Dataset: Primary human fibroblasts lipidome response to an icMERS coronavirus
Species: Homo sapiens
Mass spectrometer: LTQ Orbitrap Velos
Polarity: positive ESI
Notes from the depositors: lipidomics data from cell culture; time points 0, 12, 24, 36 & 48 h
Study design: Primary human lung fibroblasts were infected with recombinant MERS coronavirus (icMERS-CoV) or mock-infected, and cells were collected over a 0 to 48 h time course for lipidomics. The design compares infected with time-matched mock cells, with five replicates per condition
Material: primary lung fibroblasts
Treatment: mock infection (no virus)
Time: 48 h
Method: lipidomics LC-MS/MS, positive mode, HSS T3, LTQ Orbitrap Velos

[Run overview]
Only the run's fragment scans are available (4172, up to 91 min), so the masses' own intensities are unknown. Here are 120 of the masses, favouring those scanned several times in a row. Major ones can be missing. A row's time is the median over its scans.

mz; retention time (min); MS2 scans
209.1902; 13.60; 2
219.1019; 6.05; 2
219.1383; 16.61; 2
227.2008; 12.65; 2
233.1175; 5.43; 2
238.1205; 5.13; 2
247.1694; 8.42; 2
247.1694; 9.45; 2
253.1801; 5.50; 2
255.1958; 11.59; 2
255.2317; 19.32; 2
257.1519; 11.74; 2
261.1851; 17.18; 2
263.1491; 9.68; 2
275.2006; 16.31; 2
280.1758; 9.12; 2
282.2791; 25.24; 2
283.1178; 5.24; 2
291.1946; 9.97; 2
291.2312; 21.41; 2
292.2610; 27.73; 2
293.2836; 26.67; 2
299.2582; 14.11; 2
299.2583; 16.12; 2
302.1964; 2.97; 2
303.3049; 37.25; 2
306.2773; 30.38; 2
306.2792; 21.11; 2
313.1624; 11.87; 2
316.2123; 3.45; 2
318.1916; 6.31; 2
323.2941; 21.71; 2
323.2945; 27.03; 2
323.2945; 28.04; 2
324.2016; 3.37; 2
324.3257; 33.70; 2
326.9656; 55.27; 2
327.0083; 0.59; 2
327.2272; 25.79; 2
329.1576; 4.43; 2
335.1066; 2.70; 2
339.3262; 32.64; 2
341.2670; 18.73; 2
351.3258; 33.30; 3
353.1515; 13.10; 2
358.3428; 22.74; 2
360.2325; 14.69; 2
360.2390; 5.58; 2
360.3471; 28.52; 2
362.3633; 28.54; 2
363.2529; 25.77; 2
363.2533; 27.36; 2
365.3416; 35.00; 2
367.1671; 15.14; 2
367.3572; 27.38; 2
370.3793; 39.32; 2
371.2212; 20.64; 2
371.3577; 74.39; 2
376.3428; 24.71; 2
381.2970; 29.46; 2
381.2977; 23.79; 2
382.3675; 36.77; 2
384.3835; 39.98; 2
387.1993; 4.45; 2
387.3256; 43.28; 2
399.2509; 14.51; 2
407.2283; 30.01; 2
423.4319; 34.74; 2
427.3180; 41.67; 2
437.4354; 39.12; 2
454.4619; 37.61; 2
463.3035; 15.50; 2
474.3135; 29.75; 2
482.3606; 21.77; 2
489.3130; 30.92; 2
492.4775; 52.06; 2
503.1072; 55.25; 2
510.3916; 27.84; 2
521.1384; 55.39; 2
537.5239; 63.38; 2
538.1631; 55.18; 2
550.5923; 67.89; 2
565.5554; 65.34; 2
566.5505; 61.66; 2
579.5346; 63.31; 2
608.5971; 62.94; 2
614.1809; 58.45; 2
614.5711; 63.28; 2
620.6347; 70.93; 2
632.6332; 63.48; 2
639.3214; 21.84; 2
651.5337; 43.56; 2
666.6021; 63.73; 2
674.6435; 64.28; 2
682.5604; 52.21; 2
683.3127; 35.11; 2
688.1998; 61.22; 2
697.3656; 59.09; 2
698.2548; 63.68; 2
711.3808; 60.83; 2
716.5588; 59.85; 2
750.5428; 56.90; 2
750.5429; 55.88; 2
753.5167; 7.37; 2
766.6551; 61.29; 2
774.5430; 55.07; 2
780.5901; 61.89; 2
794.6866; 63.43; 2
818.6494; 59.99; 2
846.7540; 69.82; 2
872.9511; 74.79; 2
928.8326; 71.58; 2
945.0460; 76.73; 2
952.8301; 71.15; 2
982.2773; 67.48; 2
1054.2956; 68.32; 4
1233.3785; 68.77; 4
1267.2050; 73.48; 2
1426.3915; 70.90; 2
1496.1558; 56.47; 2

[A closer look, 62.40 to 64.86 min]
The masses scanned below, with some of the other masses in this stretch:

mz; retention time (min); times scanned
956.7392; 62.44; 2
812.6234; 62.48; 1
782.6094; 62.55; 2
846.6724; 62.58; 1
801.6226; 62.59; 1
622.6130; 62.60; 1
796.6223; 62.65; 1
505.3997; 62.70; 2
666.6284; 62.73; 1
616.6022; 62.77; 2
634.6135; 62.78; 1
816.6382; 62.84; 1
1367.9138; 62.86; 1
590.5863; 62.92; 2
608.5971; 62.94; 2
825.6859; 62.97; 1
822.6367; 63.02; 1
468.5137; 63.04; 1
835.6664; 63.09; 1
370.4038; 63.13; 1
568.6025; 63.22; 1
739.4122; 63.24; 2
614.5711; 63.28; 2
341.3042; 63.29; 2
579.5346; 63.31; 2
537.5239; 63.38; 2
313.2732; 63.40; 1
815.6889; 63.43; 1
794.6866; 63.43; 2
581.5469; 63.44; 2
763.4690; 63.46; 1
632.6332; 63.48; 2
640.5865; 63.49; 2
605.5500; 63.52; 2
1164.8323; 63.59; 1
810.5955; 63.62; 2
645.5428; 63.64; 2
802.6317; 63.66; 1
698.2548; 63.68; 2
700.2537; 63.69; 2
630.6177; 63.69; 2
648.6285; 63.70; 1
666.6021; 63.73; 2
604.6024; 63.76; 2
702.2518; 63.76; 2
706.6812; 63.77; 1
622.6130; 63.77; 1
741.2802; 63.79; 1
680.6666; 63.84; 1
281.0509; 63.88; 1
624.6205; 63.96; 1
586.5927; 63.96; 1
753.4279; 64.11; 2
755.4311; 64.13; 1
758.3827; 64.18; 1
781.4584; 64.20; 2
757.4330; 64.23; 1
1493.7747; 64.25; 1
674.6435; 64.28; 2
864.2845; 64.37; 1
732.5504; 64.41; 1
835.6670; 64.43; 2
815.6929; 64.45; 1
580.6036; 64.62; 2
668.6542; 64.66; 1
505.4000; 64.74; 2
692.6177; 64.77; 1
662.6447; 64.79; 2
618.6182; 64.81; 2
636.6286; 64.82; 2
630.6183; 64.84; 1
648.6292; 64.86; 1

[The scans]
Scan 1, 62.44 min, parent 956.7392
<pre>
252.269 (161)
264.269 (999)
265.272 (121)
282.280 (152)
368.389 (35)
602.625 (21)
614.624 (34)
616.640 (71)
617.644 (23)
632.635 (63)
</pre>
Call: A weak lead: Hex2Cer 42:1;O2, C54H103NO13, [M+H-H2O]+.
Peak formulas, by exact mass: 632.635 C42H82NO2+ | 616.640 C42H82NO+ | 282.280 C18H36NO+ | 264.269 C18H34N+ | 252.269 C17H34N+

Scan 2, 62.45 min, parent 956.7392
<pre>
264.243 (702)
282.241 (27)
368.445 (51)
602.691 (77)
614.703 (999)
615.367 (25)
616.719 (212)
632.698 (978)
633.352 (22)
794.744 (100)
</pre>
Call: Ion formula probably C54H102NO12+. A better scan would help confirm this.

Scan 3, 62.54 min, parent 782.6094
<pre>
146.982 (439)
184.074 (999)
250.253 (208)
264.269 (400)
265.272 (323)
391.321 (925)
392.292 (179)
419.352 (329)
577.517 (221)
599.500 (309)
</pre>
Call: Ion formula probably C45H85NO7P+.
Peak formulas, by exact mass: 577.517 C37H69O4+ | 419.352 C27H47O3+ | 392.292 C20H43NO4P+ | 391.321 C25H43O3+ | 264.269 C18H34N+ | 250.253 C17H32N+ | 184.074 C5H15NO4P+

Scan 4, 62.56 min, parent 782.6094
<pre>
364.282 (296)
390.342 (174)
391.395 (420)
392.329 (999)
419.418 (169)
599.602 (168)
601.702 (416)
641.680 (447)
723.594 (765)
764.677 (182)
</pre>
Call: Ion formula probably C45H85NO7P+. A better scan would help confirm this.
Peak formulas, by exact mass: 723.594 C43H82NO5P+• | 599.602 C41H77NO+• | 392.329 C21H47NO3P+ | 391.395 C27H51O+

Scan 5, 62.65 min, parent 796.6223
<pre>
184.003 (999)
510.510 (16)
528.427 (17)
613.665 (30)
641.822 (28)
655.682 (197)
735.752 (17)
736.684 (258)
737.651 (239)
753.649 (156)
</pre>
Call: Ion formula probably C46H87NO7P+. A better scan would help confirm this.

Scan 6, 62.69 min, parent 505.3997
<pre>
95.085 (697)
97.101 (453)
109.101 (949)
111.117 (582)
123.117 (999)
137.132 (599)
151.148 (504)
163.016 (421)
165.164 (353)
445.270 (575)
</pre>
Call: Ion formula probably C30H53N2O4+. A better scan would help confirm this.
Peak formulas, by exact mass: 165.164 C12H21+ | 151.148 C11H19+ | 137.132 C10H17+ | 123.117 C9H15+ | 111.117 C8H15+ | 109.101 C8H13+ | 97.101 C7H13+ | 95.085 C7H11+

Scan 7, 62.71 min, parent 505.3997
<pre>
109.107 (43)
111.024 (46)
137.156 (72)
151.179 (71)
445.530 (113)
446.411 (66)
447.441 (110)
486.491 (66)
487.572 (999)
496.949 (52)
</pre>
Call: Ion formula probably C30H53N2O4+. A better scan would help confirm this. Some main peaks are unassigned, so the spectrum may be mixed.

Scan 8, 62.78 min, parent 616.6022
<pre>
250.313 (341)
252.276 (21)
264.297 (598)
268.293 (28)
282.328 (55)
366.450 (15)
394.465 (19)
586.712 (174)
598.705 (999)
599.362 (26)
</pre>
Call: Composition C41H78NO2+; not identified further. A better scan would help confirm this. Some main peaks are unassigned, so the spectrum may be mixed.

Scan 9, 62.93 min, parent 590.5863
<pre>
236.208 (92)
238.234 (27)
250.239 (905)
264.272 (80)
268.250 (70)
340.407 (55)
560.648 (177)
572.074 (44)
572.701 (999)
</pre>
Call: Composition C39H76NO2+; not identified further. A better scan would help confirm this. Some main peaks are unassigned, so the spectrum may be mixed.

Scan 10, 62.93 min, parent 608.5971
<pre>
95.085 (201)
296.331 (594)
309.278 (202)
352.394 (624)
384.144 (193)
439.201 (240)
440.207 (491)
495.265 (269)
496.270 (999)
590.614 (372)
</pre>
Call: Ion formula probably C39H78NO3+.

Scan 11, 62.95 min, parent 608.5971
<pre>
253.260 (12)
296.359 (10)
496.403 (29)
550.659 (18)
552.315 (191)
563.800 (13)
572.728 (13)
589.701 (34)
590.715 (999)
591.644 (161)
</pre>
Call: Ion formula probably C39H78NO3+. Another ion of the same compound would help confirm this. Some main peaks are unassigned, so the spectrum may be mixed.

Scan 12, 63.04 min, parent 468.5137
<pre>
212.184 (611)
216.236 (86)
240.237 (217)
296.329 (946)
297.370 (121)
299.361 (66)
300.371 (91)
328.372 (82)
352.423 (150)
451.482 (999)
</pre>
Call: Ion formula probably C31H66NO+.

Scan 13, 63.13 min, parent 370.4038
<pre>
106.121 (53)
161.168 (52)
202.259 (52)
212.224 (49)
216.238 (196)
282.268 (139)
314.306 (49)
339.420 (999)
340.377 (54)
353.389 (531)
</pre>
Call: Composition C24H52NO+; not identified further. A better scan would help confirm this. Some main peaks are unassigned, so the spectrum may be mixed.

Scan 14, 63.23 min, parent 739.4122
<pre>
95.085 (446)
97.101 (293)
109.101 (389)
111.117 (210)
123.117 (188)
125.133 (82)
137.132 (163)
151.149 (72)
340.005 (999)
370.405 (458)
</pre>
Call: Fragments with one fitting formula: 137.132 C10H17+, 125.133 C9H17+, 123.117 C9H15+, 111.117 C8H15+, 109.101 C8H13+, 97.101 C7H13+, 95.085 C7H11+.

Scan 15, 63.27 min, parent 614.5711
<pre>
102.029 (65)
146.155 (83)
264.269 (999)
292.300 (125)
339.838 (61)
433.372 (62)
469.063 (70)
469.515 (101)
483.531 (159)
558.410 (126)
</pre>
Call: Ion formula probably C37H76NO5+. Class: Glycerolipids. A better scan would help confirm this.
Peak formulas, by exact mass: 292.300 C20H38N+ | 264.269 C18H34N+

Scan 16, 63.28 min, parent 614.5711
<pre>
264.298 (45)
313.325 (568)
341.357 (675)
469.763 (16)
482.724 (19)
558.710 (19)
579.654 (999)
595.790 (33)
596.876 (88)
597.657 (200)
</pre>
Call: Ion formula probably C37H76NO5+. A better scan would help confirm this. Some main peaks are unassigned, so the spectrum may be mixed.

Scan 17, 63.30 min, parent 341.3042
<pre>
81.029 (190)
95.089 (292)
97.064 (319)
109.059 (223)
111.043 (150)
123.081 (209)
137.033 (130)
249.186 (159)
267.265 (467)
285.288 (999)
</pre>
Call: Composition C21H41O3+; not identified further. A better scan would help confirm this. Some main peaks are unassigned, so the spectrum may be mixed.

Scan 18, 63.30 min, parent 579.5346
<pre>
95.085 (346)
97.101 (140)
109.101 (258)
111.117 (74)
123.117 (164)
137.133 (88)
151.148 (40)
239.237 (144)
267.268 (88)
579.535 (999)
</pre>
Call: Ion formula probably C37H71O4+.
Peak formulas, by exact mass: 579.535 precursor | 267.268 C18H35O+ | 239.237 C16H31O+ | 151.148 C11H19+ | 137.133 C10H17+ | 123.117 C9H15+ | 111.117 C8H15+ | 109.101 C8H13+ | 97.101 C7H13+ | 95.085 C7H11+

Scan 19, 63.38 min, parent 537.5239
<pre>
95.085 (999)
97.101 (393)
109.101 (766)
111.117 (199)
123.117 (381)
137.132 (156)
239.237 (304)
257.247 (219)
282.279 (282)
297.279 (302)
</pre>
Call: Candidate ion formulas, none certain: C35H69O3+ 0.71. The first would be C35H68O3 as [M+H]+. If C35H69O3+: peaks explained: 297.279 C19H37O2+, 257.247 C16H33O2+, 239.237 C16H31O+, 137.132 C10H17+, 123.117 C9H15+, 111.117 C8H15+, 109.101 C8H13+, 97.101 C7H13+, 95.085 C7H11+.

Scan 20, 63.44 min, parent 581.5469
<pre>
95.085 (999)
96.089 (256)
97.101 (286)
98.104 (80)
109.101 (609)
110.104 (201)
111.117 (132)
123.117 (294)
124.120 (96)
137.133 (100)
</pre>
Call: Fragments with one fitting formula: 137.133 C10H17+, 123.117 C9H15+, 111.117 C8H15+, 109.101 C8H13+, 97.101 C7H13+, 95.085 C7H11+.

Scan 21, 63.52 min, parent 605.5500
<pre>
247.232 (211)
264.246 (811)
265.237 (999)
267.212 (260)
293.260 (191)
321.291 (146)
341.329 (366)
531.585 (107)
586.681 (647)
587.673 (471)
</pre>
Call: Composition C39H73O4+; not identified further. A better scan would help confirm this. Some main peaks are unassigned, so the spectrum may be mixed.

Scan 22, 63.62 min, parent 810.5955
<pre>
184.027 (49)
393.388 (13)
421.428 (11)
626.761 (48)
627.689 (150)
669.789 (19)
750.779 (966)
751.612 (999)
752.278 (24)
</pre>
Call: Composition C46H85NO8P+; not identified further. A better scan would help confirm this. Some main peaks are unassigned, so the spectrum may be mixed.

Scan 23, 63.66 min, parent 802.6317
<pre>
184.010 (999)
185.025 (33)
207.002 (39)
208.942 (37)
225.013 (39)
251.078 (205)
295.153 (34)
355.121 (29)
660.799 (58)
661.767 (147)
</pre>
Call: Ion formula probably C45H89NO8P+.

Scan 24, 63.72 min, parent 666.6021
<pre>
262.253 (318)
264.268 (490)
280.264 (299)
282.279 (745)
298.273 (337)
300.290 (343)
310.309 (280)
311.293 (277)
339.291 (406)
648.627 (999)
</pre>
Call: Ion formula probably C41H80NO5+. Class: Glycerolipids.
Peak formulas, by exact mass: 339.291 C21H39O3+ | 311.293 C20H39O2+ | 310.309 C20H40NO+ | 300.290 C18H38NO2+ | 298.273 C18H36NO2+ | 282.279 C18H36NO+ | 280.264 C18H34NO+ | 264.268 C18H34N+ | 262.253 C18H32N+

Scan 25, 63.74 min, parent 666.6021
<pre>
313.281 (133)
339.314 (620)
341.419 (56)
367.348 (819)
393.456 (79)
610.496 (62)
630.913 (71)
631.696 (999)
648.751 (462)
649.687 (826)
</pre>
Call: Ion formula probably C41H80NO5+. A better scan would help confirm this. Some main peaks are unassigned, so the spectrum may be mixed.

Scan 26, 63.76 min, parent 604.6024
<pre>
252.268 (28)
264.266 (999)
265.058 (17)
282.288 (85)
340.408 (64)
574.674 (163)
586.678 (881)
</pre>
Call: Ion formula probably C40H78NO2+. Some main peaks are unassigned, so the spectrum may be mixed.

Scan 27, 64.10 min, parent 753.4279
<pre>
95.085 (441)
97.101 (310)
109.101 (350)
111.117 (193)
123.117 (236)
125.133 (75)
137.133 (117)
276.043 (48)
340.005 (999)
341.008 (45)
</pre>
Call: Fragments with one fitting formula: 137.133 C10H17+, 125.133 C9H17+, 123.117 C9H15+, 111.117 C8H15+, 109.101 C8H13+, 97.101 C7H13+, 95.085 C7H11+.

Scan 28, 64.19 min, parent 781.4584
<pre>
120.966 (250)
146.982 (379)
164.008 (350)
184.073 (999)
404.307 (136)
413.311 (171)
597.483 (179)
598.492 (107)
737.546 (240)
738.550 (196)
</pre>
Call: No confident match or formula.

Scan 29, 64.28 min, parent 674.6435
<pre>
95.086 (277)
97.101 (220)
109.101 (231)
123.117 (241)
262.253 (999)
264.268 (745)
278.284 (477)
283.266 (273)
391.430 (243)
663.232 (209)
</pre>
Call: A weak lead: Cer 44:2;O3, C44H85NO4, [M+H-H2O]+.
Peak formulas, by exact mass: 391.430 C28H55+ | 278.284 C19H36N+ | 264.268 C18H34N+ | 262.253 C18H32N+ | 123.117 C9H15+ | 109.101 C8H13+ | 97.101 C7H13+ | 95.086 C7H11+

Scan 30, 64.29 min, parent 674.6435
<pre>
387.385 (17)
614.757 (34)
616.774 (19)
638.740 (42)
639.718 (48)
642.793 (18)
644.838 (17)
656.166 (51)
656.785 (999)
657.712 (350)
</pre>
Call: Likely inorganic or metal-containing ion.

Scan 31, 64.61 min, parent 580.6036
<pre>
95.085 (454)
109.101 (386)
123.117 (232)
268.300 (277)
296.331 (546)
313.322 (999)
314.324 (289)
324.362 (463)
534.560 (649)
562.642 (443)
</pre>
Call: Likely formula C38H77NO2 ([M+H]+, ion C38H78NO2+). A better scan would help confirm this.
Peak formulas, by exact mass: 534.560 C36H72NO+ loss of C2H6O | 324.362 C22H46N+ | 296.331 C20H42N+ | 268.300 C18H38N+ | 123.117 C9H15+ | 109.101 C8H13+ | 95.085 C7H11+

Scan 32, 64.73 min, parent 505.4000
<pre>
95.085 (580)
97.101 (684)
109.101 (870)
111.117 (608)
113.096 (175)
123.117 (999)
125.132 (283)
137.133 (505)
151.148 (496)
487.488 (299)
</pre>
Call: Fragments with one fitting formula: 151.148 C11H19+, 137.133 C10H17+, 125.132 C9H17+, 123.117 C9H15+, 113.096 C7H13O+, 111.117 C8H15+, 109.101 C8H13+, 97.101 C7H13+, 95.085 C7H11+.

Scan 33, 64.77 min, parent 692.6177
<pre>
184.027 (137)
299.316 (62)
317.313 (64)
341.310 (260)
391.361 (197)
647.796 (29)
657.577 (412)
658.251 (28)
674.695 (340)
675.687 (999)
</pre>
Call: Ion formula probably C43H82NO5+. Some main peaks are unassigned, so the spectrum may be mixed.

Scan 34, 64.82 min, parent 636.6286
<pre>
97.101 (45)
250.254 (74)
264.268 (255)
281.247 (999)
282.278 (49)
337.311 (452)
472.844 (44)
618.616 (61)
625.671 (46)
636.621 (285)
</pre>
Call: Probably Cer 41:1;O2, C41H81NO3, as [M+H]+.
Peak formulas, by exact mass: 636.621 precursor | 618.616 C41H80NO2+ loss of H2O | 337.311 C22H41O2+ | 282.278 C18H36NO+ | 281.247 C18H33O2+ | 264.268 C18H34N+ | 250.254 C17H32N+ | 97.101 C7H13+

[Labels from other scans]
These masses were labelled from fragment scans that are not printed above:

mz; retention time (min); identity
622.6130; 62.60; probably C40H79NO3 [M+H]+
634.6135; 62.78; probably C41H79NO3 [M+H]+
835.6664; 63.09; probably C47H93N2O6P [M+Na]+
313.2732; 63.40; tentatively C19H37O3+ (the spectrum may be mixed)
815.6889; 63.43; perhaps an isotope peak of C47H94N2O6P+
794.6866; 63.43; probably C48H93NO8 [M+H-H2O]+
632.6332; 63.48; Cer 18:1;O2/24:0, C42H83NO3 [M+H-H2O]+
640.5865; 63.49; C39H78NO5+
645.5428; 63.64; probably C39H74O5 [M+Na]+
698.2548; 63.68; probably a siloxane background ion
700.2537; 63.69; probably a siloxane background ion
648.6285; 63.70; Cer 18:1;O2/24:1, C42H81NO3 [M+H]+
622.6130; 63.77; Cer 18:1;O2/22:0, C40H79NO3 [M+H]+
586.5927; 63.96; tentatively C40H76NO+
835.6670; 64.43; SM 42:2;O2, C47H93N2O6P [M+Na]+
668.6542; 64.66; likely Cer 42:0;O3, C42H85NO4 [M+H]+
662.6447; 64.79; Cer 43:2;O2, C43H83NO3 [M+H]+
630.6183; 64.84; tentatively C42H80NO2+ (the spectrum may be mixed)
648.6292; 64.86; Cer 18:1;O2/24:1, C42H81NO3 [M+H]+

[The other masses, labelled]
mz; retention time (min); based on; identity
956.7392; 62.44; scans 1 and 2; tentatively Hex2Cer 42:1;O2, C54H103NO13 [M+H-H2O]+
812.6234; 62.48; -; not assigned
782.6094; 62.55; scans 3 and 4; tentatively C45H85NO7P+
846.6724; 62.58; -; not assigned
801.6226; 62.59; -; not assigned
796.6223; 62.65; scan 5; tentatively C46H87NO7P+
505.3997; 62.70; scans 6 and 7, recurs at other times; tentatively C30H53N2O4+ (perhaps background, or a peak's tail)
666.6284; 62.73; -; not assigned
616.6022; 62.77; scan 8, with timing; probably [M+H-H2O]+ of the molecule that gives 634.6135 (C41H79NO3)
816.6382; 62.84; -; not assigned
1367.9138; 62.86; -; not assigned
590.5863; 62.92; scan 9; probably C39H76NO2+ (the spectrum may be mixed)
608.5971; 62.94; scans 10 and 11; tentatively C39H78NO3+
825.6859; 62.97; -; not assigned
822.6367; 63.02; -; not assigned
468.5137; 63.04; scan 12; tentatively C31H66NO+
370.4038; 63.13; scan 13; probably C24H52NO+ (the spectrum may be mixed)
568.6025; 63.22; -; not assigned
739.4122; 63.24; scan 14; not assigned
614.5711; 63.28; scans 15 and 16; tentatively C37H76NO5+
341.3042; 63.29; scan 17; probably C21H41O3+ (the spectrum may be mixed)
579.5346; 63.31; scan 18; tentatively C37H71O4+
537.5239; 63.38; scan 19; not assigned
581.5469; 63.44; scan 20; not assigned
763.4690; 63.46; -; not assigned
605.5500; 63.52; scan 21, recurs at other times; probably C39H73O4+ (the spectrum may be mixed) (perhaps background, or a peak's tail)
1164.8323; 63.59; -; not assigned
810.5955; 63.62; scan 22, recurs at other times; probably C46H85NO8P+ (the spectrum may be mixed) (perhaps background, or a peak's tail)
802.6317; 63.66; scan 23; tentatively C45H89NO8P+
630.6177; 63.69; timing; probably [M+H-H2O]+ of the molecule that gives 648.6285 (Cer 18:1;O2/24:1)
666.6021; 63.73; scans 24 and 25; tentatively C41H80NO5+
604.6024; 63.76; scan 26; tentatively C40H78NO2+ (the spectrum may be mixed)
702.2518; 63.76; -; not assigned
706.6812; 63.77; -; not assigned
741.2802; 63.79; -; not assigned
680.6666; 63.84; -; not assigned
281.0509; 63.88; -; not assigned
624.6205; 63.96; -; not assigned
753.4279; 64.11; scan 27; not assigned
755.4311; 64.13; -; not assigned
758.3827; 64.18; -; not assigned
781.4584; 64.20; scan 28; not assigned
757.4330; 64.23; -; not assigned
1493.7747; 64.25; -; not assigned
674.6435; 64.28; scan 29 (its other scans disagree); tentatively Cer 44:2;O3, C44H85NO4 [M+H-H2O]+
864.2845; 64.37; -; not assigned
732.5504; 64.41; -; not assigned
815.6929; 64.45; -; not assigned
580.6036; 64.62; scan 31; probably C38H77NO2 [M+H]+
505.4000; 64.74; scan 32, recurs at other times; not assigned (perhaps background, or a peak's tail)
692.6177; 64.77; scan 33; tentatively C43H82NO5+ (the spectrum may be mixed)
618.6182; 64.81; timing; probably [M+H-H2O]+ of the molecule that gives 636.6286 (likely Cer 41:1;O2)
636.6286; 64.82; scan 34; likely Cer 41:1;O2, C41H81NO3 [M+H]+

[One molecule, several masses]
- At 62.78 min, 2 masses probably come from one molecule, C41H79NO3: 634.6135 [M+H]+ and 616.6022 [M+H-H2O]+.
- At 63.70 min, 2 masses probably come from one molecule, Cer 18:1;O2/24:1 (C42H81NO3): 648.6285 [M+H]+ and 630.6177 [M+H-H2O]+.
- At 64.82 min, 2 masses probably come from one molecule, likely Cer 41:1;O2 (C41H81NO3): 636.6286 [M+H]+ and 618.6182 [M+H-H2O]+.